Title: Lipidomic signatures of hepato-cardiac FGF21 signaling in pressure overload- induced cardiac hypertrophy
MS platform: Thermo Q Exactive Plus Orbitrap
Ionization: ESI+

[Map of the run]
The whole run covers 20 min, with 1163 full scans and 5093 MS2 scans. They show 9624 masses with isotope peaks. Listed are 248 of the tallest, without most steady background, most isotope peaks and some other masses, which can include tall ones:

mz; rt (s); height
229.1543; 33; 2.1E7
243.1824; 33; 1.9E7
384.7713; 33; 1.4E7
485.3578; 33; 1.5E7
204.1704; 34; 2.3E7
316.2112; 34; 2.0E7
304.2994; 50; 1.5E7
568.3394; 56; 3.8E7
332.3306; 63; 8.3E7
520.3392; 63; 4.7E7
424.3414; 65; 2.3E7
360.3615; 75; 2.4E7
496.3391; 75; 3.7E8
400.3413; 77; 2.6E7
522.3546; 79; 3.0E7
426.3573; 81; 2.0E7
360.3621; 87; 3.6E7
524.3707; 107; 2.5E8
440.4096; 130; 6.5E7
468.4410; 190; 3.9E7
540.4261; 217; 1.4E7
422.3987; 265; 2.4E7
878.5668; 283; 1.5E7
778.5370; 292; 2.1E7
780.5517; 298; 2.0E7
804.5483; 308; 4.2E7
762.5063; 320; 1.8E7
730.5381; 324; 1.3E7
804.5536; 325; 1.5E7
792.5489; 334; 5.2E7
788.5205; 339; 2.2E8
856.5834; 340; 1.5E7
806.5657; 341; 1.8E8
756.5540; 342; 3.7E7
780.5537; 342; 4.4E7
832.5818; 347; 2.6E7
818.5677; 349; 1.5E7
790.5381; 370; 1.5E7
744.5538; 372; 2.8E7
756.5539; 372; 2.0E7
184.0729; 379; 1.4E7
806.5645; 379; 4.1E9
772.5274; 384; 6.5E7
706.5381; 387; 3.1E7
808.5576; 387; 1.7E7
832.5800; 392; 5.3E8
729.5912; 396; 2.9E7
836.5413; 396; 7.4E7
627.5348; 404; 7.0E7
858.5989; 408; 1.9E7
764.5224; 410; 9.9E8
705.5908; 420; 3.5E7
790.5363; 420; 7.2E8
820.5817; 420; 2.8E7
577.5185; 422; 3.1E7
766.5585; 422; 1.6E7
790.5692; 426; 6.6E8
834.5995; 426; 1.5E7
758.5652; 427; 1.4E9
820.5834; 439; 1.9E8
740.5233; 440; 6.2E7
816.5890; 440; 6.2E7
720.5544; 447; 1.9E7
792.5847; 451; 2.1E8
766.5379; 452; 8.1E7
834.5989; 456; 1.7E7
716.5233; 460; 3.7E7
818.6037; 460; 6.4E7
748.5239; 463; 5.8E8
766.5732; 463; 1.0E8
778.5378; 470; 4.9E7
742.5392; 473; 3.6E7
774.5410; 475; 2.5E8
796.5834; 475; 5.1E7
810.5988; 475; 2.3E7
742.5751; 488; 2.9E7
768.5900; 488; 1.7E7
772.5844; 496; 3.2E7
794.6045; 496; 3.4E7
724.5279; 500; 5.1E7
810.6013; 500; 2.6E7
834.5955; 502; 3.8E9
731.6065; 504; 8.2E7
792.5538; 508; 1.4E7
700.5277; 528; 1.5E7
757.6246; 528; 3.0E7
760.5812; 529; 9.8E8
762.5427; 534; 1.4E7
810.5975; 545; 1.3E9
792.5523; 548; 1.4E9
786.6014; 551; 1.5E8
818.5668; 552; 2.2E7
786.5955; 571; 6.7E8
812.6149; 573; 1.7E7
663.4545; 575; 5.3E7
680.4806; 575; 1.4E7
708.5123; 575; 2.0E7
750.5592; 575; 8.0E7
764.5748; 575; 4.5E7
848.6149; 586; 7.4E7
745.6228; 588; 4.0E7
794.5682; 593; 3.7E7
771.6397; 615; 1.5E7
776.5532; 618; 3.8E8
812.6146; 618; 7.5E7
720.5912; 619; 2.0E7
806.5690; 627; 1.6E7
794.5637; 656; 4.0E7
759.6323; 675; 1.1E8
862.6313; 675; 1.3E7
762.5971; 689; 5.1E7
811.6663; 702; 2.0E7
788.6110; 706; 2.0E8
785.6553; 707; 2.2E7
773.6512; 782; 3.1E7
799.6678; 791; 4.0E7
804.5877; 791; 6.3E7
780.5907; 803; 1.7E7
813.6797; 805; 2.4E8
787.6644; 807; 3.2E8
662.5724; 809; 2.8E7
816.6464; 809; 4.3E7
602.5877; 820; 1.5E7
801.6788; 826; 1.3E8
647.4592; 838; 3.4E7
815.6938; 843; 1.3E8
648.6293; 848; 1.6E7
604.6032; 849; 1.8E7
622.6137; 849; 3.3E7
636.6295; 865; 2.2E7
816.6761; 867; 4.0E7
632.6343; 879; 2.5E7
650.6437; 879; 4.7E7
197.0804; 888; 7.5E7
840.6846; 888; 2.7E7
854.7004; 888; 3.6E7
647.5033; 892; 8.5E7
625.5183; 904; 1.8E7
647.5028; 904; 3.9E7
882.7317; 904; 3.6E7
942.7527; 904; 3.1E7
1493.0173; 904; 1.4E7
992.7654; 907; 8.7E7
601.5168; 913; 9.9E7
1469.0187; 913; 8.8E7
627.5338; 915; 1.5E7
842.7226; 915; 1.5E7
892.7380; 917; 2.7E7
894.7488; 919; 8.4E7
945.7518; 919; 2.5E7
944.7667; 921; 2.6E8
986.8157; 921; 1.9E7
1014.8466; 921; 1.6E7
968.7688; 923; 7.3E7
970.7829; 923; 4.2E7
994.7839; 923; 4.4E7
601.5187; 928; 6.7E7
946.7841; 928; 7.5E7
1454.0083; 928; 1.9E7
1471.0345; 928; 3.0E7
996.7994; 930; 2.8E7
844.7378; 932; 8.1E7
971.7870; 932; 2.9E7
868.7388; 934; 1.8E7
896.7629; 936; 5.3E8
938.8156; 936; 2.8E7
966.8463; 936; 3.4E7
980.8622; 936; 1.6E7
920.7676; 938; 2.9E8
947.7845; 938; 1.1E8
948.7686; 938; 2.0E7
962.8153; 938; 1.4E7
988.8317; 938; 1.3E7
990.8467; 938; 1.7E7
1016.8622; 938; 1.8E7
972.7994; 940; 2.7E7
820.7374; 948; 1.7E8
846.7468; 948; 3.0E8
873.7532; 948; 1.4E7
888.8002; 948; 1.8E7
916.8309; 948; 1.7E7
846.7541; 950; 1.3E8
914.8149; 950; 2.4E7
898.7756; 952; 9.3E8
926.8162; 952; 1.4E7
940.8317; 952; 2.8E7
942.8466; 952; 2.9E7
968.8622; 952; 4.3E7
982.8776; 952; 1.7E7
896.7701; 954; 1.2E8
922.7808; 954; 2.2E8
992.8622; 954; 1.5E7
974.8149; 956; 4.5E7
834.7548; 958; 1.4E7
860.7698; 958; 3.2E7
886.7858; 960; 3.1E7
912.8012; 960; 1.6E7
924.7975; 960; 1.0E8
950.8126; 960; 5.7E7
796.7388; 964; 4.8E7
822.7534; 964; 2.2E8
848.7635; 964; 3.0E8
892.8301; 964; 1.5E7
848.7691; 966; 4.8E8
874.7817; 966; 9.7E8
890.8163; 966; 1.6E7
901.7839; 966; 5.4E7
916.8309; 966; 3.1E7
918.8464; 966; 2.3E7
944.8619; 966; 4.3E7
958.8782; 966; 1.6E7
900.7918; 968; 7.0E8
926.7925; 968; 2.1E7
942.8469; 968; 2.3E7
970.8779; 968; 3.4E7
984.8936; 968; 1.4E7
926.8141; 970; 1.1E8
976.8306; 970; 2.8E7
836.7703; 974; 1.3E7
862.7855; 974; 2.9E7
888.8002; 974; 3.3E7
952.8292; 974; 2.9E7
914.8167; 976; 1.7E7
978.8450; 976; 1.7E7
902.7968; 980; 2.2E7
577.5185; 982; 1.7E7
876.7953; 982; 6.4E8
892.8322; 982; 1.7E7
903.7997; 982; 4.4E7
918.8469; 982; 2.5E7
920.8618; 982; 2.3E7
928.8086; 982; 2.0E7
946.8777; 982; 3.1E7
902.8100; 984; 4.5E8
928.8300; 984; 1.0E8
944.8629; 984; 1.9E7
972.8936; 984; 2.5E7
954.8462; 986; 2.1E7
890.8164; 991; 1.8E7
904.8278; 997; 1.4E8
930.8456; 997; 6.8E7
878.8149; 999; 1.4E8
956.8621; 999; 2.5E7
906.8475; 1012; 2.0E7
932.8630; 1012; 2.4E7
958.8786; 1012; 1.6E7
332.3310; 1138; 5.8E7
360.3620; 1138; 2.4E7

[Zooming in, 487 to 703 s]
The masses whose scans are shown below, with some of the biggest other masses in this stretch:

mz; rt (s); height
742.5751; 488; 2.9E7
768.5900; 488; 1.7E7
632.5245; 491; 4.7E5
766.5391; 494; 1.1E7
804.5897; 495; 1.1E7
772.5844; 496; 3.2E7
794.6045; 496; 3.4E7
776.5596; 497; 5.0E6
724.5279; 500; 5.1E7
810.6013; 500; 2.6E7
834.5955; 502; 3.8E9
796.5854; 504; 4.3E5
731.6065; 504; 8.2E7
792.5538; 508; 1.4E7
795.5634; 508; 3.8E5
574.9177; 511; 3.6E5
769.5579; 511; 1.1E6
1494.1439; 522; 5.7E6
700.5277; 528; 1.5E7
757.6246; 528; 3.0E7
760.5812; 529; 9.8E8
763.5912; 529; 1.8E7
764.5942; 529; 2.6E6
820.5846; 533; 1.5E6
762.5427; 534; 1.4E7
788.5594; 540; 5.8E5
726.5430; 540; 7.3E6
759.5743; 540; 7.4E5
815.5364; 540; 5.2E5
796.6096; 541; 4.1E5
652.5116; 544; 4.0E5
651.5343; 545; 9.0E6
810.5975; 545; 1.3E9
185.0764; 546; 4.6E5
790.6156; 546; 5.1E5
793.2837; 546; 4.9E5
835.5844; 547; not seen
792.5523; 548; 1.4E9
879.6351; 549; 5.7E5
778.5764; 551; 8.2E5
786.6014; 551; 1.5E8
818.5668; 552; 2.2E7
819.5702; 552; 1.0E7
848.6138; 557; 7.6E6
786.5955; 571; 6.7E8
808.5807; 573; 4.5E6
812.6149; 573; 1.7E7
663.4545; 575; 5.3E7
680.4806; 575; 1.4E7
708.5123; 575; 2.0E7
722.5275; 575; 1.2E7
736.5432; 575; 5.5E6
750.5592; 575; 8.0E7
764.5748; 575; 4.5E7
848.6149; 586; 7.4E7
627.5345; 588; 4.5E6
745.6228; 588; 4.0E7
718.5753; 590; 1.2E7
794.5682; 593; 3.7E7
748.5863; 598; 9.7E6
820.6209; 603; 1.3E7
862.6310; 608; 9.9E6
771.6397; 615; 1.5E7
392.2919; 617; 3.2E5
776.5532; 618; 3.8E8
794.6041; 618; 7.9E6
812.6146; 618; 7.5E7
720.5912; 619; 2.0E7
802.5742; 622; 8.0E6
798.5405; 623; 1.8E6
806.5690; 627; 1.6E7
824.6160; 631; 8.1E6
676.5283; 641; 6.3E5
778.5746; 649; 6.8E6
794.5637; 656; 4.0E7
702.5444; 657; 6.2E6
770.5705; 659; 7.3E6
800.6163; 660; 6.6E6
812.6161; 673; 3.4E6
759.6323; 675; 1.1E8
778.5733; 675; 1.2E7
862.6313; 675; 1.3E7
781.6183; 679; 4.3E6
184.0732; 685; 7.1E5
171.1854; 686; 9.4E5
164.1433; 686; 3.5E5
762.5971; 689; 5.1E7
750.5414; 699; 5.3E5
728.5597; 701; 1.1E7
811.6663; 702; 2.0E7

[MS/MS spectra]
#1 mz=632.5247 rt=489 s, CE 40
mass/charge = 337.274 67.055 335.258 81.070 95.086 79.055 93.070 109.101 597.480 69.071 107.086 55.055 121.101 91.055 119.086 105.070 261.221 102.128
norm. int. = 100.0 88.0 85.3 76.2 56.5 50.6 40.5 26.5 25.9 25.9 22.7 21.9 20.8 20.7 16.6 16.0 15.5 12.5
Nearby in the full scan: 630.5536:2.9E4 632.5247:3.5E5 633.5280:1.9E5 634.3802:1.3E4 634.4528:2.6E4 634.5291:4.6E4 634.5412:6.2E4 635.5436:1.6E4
The ion is C39H70NO5+. Class: Glycerolipids.
Annotated peaks: 337.274: C21H37O3+; 335.258: C21H35O3+; 261.221: C18H29O+; 121.101: C9H13+; 119.086: C9H11+; 109.101: C8H13+; 107.086: C8H11+; 105.070: C8H9+; 95.086: C7H11+; 93.070: C7H9+; 91.055: C7H7+; 81.070: C6H9+; 79.055: C6H7+; 69.071: C5H9+; 67.055: C5H7+; 55.055: C4H7+

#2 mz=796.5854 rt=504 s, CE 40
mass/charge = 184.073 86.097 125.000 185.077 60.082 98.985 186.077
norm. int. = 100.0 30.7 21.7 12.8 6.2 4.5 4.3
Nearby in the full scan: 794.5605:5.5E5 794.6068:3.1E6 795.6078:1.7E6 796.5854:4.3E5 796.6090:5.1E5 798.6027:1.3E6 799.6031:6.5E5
Ion formula probably C45H83NO8P+.
Annotated peaks: 184.073: C5H15NO4P+; 125.000: C2H6O4P+; 98.985: H4O4P+; 86.097: C5H12N+; 60.082: C3H10N+

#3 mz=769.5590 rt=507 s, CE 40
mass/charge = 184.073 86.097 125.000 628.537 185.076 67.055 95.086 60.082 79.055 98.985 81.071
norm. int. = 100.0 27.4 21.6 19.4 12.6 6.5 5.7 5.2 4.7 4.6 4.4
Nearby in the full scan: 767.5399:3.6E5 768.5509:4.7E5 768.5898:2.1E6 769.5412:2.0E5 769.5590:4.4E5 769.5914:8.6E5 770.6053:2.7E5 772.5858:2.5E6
By mass alone: 95.086 C7H11+, 86.097 C5H12N+, 67.055 C5H7+, 60.082 C3H10N+. The spectrum may be mixed.

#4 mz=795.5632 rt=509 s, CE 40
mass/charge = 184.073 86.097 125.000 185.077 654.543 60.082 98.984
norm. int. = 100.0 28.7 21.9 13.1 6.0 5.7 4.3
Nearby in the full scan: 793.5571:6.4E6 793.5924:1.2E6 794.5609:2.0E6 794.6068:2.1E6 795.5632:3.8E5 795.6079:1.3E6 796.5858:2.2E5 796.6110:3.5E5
The ion is C44H80N2O8P+. Another ion of the same compound would help confirm this.
Annotated peaks: 184.073: C5H15NO4P+; 125.000: C2H6O4P+; 98.984: H4O4P+; 86.097: C5H12N+; 60.082: C3H10N+

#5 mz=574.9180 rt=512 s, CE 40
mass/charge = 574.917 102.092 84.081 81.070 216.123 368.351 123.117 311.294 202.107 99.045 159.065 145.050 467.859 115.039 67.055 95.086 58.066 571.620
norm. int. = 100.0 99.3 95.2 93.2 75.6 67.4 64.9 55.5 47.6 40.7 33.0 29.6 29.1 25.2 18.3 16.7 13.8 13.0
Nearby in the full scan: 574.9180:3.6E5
By mass alone: 123.117 C9H15+, 115.039 C5H7O3+, 99.045 C5H7O2+, 95.086 C7H11+, 84.081 C5H10N+, 81.070 C6H9+, 67.055 C5H7+, 58.066 C3H8N+.

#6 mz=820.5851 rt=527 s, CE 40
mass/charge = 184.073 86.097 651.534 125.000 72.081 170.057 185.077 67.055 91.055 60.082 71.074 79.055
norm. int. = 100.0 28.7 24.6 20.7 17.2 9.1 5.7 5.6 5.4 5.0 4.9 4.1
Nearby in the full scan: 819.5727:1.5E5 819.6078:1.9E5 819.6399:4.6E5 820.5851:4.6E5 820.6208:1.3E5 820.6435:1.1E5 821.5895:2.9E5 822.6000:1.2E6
C47H83NO8P+; most likely C47H82NO8P as [M+H]+. No structure assigned. Class: Glycerophospholipids.
Annotated peaks: 184.073: C5H15NO4P+; 170.057: C4H13NO4P+; 125.000: C2H6O4P+; 91.055: C7H7+; 86.097: C5H12N+; 79.055: C6H7+; 72.081: C4H10N+; 67.055: C5H7+; 60.082: C3H10N+

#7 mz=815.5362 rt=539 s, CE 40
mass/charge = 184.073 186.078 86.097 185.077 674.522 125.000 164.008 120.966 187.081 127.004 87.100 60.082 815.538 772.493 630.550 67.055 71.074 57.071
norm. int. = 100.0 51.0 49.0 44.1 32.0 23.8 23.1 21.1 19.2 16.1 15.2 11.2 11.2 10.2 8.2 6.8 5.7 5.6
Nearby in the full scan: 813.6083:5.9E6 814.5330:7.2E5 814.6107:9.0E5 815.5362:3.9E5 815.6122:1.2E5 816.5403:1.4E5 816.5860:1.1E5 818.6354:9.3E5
The ion is C45H78NNaO8P+. Class: Glycerophospholipids. What was isolated is the M+1 isotope of that ion.

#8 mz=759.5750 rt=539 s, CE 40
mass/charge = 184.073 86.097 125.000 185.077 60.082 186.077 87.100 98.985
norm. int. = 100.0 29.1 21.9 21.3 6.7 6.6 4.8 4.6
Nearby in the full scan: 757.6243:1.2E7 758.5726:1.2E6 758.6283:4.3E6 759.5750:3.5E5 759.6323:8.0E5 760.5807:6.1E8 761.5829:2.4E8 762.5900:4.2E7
Likely the lipid PC 34:2 (C42H80NO8P, [M+H]+). What was isolated is the M+1 isotope of that ion. The spectrum may be mixed.

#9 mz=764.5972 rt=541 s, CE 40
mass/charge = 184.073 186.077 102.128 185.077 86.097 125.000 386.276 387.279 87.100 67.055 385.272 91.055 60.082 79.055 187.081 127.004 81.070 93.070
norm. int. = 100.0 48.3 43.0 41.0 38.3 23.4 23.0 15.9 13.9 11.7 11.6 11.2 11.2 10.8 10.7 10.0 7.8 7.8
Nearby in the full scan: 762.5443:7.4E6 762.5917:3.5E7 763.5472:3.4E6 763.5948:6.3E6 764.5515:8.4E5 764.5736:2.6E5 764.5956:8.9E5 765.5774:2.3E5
By mass alone: 102.128 C6H16N+, 93.070 C7H9+, 91.055 C7H7+, 86.097 C5H12N+, 81.070 C6H9+, 79.055 C6H7+, 67.055 C5H7+, 60.082 C3H10N+. The spectrum may be mixed.

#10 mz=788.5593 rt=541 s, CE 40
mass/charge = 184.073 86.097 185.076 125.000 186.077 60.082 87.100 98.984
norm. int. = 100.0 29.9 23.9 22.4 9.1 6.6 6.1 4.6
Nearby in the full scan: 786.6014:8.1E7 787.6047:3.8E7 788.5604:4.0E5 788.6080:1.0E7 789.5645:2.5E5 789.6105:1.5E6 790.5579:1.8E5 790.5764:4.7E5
Ion formula probably C44H80NNaO7P+. Class: Glycerophospholipids. The spectrum may be mixed.
Annotated peaks: 86.097: C5H12N+; 60.082: C3H10N+

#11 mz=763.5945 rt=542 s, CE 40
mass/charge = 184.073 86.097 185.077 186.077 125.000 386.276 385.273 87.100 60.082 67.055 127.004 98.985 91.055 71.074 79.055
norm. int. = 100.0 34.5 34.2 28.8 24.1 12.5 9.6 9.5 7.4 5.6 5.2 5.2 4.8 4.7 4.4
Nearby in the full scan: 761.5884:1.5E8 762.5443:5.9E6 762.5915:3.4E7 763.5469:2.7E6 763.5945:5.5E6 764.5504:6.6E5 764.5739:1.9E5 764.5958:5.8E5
Ion formula probably C41H84N2O8P+.
Annotated peaks: 184.073: C5H15NO4P+; 125.000: C2H6O4P+; 98.985: H4O4P+; 91.055: C7H7+; 86.097: C5H12N+; 79.055: C6H7+; 67.055: C5H7+; 60.082: C3H10N+

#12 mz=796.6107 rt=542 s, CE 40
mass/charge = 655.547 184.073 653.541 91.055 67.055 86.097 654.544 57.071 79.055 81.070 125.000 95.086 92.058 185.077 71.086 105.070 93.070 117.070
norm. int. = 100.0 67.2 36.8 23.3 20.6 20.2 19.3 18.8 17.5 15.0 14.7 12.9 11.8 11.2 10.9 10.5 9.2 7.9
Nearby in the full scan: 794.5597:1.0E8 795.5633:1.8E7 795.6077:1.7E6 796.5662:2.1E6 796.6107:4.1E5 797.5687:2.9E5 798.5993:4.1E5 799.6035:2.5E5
A weak lead: PC O-38:5, C46H84NO7P, [M+H]+. What was isolated is the M+2 isotope of that ion. The spectrum may be mixed.

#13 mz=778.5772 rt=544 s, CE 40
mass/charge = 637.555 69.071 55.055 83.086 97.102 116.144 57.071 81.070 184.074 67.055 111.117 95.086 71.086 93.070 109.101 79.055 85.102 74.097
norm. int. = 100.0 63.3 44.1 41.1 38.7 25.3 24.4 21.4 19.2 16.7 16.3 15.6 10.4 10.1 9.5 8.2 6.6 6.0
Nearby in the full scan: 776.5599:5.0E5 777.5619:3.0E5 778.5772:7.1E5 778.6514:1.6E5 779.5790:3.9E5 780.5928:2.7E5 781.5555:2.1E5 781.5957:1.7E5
The ion is C45H81NO7P+. Class: Glycerophospholipids. A better scan would help confirm this.
Annotated peaks: 184.074: C5H15NO4P+; 116.144: C7H18N+; 111.117: C8H15+; 109.101: C8H13+; 97.102: C7H13+; 95.086: C7H11+; 93.070: C7H9+; 85.102: C6H13+; 83.086: C6H11+; 81.070: C6H9+; 79.055: C6H7+; 74.097: C4H12N+; 71.086: C5H11+; 69.071: C5H9+; 67.055: C5H7+; 57.071: C4H9+; 55.055: C4H7+

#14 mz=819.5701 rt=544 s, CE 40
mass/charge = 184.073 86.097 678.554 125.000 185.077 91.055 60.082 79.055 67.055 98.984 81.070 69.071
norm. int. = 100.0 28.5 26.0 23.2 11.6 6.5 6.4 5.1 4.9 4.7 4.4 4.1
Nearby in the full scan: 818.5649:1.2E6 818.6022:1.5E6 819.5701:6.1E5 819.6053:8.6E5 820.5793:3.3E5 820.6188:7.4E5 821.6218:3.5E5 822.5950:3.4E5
The ion is C47H81NO8P+. Class: Glycerophospholipids. What was isolated is the M+1 isotope of that ion. The spectrum may be mixed.

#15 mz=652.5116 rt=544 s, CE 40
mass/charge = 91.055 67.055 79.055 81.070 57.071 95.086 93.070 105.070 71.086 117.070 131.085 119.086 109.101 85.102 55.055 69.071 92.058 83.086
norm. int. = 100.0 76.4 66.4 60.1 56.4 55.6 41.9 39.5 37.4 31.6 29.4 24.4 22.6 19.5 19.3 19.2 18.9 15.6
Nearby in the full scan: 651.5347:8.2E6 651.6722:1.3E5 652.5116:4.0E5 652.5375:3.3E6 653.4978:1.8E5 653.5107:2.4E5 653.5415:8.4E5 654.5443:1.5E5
Tentative formulas, best first: C38H70NO7+, score 0.36. By mass alone: 131.085 C10H11+, 119.086 C9H11+, 117.070 C9H9+, 109.101 C8H13+, 105.070 C8H9+, 95.086 C7H11+, 93.070 C7H9+, 91.055 C7H7+, 85.102 C6H13+, 83.086 C6H11+, 81.070 C6H9+, 79.055 C6H7+, 71.086 C5H11+, 69.071 C5H9+, 67.055 C5H7+, 57.071 C4H9+, 55.055 C4H7+. The spectrum may be mixed.

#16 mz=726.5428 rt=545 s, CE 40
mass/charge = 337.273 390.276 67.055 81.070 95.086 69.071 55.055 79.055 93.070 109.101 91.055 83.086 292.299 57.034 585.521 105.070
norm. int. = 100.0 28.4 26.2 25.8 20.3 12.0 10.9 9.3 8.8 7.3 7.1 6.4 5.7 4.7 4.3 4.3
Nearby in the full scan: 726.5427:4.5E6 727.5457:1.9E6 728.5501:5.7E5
The ion is C41H77NO7P+.
Annotated peaks: 390.276: C24H38O4+•; 109.101: C8H13+; 105.070: C8H9+; 95.086: C7H11+; 93.070: C7H9+; 91.055: C7H7+; 83.086: C6H11+; 81.070: C6H9+; 79.055: C6H7+; 69.071: C5H9+; 67.055: C5H7+; 57.034: C3H5O+; 55.055: C4H7+

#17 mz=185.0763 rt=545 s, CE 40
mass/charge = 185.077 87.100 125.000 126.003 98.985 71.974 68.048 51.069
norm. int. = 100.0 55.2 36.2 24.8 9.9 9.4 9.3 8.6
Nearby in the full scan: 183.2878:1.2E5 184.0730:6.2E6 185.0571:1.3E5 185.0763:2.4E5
The ion is C5H15NO4P+. What was isolated is the M+1 isotope of that ion.

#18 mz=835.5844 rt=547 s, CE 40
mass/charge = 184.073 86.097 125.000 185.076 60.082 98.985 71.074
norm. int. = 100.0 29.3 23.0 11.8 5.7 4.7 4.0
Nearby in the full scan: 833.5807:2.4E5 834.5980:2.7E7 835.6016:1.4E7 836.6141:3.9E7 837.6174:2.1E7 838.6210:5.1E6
By mass alone: 86.097 C5H12N+, 60.082 C3H10N+.

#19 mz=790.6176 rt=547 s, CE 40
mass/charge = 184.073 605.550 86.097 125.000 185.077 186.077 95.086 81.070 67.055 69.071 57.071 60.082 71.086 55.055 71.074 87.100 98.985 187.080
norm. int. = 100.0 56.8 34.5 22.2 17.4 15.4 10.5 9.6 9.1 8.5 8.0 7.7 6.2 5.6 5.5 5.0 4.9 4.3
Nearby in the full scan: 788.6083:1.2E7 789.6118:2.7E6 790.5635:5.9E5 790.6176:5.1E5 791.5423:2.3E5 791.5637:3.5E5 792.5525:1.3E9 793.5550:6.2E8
By mass alone: 95.086 C7H11+, 86.097 C5H12N+, 81.070 C6H9+, 71.086 C5H11+, 69.071 C5H9+, 67.055 C5H7+, 60.082 C3H10N+, 57.071 C4H9+, 55.055 C4H7+. The spectrum may be mixed.

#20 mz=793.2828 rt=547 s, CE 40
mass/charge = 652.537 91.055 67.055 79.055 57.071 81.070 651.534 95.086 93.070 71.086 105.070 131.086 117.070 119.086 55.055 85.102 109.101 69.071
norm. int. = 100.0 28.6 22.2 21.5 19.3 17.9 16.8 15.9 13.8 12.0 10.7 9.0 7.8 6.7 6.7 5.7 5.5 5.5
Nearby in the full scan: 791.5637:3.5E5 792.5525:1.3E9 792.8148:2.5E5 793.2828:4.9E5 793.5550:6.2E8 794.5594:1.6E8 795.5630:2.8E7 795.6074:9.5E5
By mass alone: 131.086 C10H11+, 119.086 C9H11+, 117.070 C9H9+, 109.101 C8H13+, 105.070 C8H9+, 95.086 C7H11+, 93.070 C7H9+, 91.055 C7H7+, 85.102 C6H13+, 81.070 C6H9+, 79.055 C6H7+, 71.086 C5H11+, 69.071 C5H9+, 67.055 C5H7+, 57.071 C4H9+, 55.055 C4H7+. The spectrum may be mixed.

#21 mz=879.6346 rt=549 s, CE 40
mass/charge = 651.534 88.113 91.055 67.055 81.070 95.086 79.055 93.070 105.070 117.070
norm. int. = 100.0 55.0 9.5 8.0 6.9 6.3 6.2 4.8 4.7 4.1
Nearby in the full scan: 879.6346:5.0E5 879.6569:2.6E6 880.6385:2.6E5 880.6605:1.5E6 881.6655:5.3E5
By mass alone: 95.086 C7H11+, 91.055 C7H7+, 88.113 C5H14N+, 81.070 C6H9+, 79.055 C6H7+, 67.055 C5H7+. The spectrum may be mixed.

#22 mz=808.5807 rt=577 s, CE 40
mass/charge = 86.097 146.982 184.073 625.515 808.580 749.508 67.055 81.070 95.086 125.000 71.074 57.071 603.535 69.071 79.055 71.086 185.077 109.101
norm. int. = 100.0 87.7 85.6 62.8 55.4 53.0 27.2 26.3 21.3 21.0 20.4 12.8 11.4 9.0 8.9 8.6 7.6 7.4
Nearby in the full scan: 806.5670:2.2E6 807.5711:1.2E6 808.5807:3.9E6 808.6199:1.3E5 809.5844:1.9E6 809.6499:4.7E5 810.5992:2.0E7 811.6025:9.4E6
Ion formula probably C44H84NNaO8P+.
Annotated peaks: 808.580: precursor; 749.508: C41H75NaO8P+; 146.982: C2H5NaO4P+; 109.101: C8H13+; 95.086: C7H11+; 86.097: C5H12N+; 81.070: C6H9+; 79.055: C6H7+; 71.086: C5H11+; 69.071: C5H9+; 67.055: C5H7+; 57.071: C4H9+

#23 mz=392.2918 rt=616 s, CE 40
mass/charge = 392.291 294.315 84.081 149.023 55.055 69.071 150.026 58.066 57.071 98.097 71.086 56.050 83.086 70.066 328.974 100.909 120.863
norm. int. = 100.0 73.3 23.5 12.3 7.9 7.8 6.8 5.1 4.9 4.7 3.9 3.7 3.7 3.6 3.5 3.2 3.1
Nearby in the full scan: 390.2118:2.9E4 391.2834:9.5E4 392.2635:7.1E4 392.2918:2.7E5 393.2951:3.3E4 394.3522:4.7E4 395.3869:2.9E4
The ion is C20H43NO4P+.
Annotated peaks: 392.291: precursor; 294.315: C20H40N+; 98.097: C6H12N+; 84.081: C5H10N+; 83.086: C6H11+; 71.086: C5H11+; 70.066: C4H8N+; 69.071: C5H9+; 58.066: C3H8N+; 57.071: C4H9+; 56.050: C3H6N+; 55.055: C4H7+

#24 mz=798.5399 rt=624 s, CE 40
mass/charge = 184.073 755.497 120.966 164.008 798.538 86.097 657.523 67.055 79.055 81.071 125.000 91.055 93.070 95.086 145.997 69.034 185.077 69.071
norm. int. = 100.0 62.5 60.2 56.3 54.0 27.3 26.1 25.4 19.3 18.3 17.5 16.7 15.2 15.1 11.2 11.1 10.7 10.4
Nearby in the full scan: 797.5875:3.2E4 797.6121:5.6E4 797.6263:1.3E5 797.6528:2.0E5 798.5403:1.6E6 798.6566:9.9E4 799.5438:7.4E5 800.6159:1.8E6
The ion is C45H78NNaO7P+. Class: Glycerophospholipids.
Annotated peaks: 798.538: precursor; 755.497: C43H73NaO7P+; 657.523: C43H70NaO3+; 164.008: C2H8NNaO4P+; 145.997: C2H6NNaO3P+; 95.086: C7H11+; 93.070: C7H9+; 91.055: C7H7+; 86.097: C5H12N+; 81.071: C6H9+; 79.055: C6H7+; 69.071: C5H9+; 69.034: C4H5O+; 67.055: C5H7+

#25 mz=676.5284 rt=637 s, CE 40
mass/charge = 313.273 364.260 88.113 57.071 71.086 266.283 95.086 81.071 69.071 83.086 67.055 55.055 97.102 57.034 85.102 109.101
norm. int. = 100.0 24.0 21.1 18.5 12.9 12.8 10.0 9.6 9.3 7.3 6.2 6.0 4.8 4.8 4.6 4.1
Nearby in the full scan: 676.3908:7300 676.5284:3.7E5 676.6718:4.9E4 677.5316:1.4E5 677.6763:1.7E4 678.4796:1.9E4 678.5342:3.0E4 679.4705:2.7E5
C37H75NO7P+; most likely C37H74NO7P as [M+H]+. No structure assigned. Class: Glycerophospholipids.
Annotated peaks: 364.260: C22H36O4+•; 313.273: C19H37O3+; 109.101: C8H13+; 97.102: C7H13+; 95.086: C7H11+; 88.113: C5H14N+; 85.102: C6H13+; 83.086: C6H11+; 81.071: C6H9+; 71.086: C5H11+; 69.071: C5H9+; 67.055: C5H7+; 57.071: C4H9+; 57.034: C3H5O+; 55.055: C4H7+

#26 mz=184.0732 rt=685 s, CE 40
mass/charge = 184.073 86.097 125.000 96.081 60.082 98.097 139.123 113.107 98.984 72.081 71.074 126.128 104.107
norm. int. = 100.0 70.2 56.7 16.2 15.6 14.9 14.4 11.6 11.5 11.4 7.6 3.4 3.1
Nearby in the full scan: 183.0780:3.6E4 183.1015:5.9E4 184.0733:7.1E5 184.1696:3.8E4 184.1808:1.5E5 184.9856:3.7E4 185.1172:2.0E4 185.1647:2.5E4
The ion is C5H15NO4P+. Class: Organonitrogen compounds.
Annotated peaks: 184.073: precursor; 125.000: C2H6O4P+; 104.107: C5H14NO+; 98.984: H4O4P+; 86.097: C5H12N+; 72.081: C4H10N+; 60.082: C3H10N+

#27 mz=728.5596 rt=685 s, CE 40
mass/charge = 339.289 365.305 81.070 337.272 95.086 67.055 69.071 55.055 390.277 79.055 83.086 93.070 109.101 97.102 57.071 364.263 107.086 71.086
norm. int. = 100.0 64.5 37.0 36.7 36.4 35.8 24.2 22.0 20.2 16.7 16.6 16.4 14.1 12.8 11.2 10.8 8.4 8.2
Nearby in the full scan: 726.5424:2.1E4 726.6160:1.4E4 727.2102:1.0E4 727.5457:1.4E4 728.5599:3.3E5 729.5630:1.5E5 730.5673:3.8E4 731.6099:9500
The ion is C41H79NO7P+. Class: Glycerophospholipids.
Annotated peaks: 390.277: C20H41NO4P+; 365.305: C23H41O3+; 339.289: C21H39O3+; 109.101: C8H13+; 107.086: C8H11+; 97.102: C7H13+; 95.086: C7H11+; 93.070: C7H9+; 83.086: C6H11+; 81.070: C6H9+; 79.055: C6H7+; 71.086: C5H11+; 69.071: C5H9+; 67.055: C5H7+; 57.071: C4H9+; 55.055: C4H7+

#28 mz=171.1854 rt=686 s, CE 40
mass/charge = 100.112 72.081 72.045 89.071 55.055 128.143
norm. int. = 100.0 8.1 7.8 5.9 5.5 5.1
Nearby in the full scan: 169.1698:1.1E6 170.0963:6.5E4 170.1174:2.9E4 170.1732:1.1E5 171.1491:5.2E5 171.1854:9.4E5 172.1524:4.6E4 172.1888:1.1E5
C10H23N2+; most likely C10H22N2 as [M+H]+. No structure assigned.
Annotated peaks: 128.143: C8H18N+; 100.112: C6H14N+; 72.081: C4H10N+; 55.055: C4H7+

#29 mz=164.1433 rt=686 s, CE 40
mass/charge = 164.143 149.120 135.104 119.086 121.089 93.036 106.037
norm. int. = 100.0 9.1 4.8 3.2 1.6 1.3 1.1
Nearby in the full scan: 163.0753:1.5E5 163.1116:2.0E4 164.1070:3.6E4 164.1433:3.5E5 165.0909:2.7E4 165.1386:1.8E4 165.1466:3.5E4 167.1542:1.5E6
C11H18N+; most likely C11H17N as [M+H]+. No structure assigned.
Annotated peaks: 164.143: precursor; 149.120: C10H15N+•; 135.104: C9H13N+•; 121.089: C8H11N+•; 119.086: C9H11+

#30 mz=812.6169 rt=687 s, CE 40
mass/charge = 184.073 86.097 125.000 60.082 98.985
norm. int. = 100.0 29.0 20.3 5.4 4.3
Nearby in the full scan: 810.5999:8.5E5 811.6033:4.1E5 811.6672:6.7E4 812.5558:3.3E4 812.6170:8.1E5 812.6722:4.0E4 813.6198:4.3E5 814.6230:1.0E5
phosphatidylcholine; PC 38:3; C46H86NO8P; [M+H]+. Only the total of carbons and double bonds is known.
Annotated peaks: 184.073: C5H15NO4P+; 125.000: C2H6O4P+; 98.985: H4O4P+; 86.097: C5H12N+; 60.082: C3H10N+

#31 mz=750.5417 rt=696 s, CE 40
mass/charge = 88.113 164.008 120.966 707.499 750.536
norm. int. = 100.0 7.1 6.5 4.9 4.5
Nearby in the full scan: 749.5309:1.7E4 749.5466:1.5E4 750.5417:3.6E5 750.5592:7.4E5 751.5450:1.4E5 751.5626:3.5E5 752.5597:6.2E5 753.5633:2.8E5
Likely the lipid PE O-36:3 (C41H78NO7P, [M+Na]+). The spectrum may be mixed.
Annotated peaks: 750.536: precursor; 707.499: C39H73NaO7P+; 164.008: C2H8NNaO4P+; 88.113: C5H14N+

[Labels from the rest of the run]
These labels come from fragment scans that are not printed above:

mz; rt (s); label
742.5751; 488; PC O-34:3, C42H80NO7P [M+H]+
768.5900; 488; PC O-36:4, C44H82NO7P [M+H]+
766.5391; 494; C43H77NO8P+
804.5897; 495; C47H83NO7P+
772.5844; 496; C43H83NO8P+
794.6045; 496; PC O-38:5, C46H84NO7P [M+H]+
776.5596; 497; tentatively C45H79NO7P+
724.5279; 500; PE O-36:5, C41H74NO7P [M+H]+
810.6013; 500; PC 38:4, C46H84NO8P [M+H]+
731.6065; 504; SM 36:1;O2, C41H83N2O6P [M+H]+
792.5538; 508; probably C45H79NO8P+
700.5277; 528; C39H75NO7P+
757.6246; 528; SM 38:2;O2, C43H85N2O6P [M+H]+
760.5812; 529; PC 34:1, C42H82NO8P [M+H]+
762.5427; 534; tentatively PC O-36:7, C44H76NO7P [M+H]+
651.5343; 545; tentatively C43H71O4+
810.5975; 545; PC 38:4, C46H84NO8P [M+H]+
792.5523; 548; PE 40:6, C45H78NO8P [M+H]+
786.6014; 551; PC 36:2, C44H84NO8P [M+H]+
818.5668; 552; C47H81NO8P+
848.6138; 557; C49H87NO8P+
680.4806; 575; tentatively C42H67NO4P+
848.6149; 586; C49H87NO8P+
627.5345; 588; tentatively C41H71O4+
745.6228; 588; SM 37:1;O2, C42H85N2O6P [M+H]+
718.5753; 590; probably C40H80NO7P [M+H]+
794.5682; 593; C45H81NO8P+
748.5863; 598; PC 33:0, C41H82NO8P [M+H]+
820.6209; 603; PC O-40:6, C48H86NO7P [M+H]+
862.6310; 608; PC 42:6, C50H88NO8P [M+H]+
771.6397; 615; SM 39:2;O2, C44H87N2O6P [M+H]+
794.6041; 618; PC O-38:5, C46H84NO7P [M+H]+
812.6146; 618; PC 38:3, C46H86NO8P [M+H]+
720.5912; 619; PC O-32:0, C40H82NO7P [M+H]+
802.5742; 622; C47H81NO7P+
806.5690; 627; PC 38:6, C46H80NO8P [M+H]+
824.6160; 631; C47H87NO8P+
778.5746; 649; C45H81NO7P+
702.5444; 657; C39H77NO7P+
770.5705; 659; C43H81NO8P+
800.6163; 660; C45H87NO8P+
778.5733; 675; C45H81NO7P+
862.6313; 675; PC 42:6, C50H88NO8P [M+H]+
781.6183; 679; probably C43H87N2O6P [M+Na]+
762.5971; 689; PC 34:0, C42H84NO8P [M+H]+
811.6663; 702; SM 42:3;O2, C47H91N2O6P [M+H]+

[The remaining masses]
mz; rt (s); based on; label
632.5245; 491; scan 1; C39H70NO5+
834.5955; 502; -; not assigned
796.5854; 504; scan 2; tentatively C45H83NO8P+
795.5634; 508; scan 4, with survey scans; probably an isotope peak of 792.5538, and not the ion that its scan alone suggests
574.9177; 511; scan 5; not assigned
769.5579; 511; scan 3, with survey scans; probably an isotope peak of 768.5530
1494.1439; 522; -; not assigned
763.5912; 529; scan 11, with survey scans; probably an isotope peak of 760.5812, and not the ion that its scan alone suggests
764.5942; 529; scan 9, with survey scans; probably an isotope peak of 760.5812
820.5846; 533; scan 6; probably C47H82NO8P [M+H]+
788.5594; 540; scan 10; tentatively C44H80NNaO7P+ (the spectrum may be mixed)
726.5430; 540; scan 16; C41H77NO7P+
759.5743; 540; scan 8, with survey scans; probably an isotope peak of 758.5710
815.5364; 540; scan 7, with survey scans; probably an isotope peak of 814.5331
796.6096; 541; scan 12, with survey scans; probably an isotope peak of 795.6072
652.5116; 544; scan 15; not assigned
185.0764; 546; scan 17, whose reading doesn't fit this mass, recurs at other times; not assigned (perhaps background, or a peak's tail)
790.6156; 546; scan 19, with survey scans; probably an isotope peak of 786.6014
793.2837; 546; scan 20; not assigned
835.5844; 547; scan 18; not assigned
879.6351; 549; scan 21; not assigned
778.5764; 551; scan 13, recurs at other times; probably C45H81NO7P+ (perhaps background, or a peak's tail)
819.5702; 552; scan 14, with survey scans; probably an isotope peak of 818.5668
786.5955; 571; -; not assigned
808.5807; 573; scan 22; tentatively C44H84NNaO8P+
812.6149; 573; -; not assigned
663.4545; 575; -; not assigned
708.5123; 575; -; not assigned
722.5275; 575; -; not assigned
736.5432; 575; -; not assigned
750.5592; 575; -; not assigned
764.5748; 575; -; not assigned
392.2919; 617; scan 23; C20H43NO4P+
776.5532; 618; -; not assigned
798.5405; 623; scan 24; C45H78NNaO7P+
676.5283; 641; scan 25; probably C37H74NO7P [M+H]+
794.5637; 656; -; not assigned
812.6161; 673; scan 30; PC 38:3, C46H86NO8P [M+H]+
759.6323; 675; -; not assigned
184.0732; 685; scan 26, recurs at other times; C5H15NO4P+ (perhaps background, or a peak's tail)
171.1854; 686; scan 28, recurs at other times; probably C10H22N2 [M+H]+ (perhaps background, or a peak's tail)
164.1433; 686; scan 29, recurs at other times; probably C11H17N [M+H]+ (perhaps background, or a peak's tail)
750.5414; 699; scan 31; likely PE O-36:3, C41H78NO7P [M+Na]+ (the spectrum may be mixed)
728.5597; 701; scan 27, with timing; probably [M+H]+ of the molecule that gives 750.5414 (likely PE O-36:3)

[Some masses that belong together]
- At 699 s, 2 masses probably come from one molecule, likely PE O-36:3 (C41H78NO7P): 750.5414 [M+Na]+ and 728.5597 [M+H]+.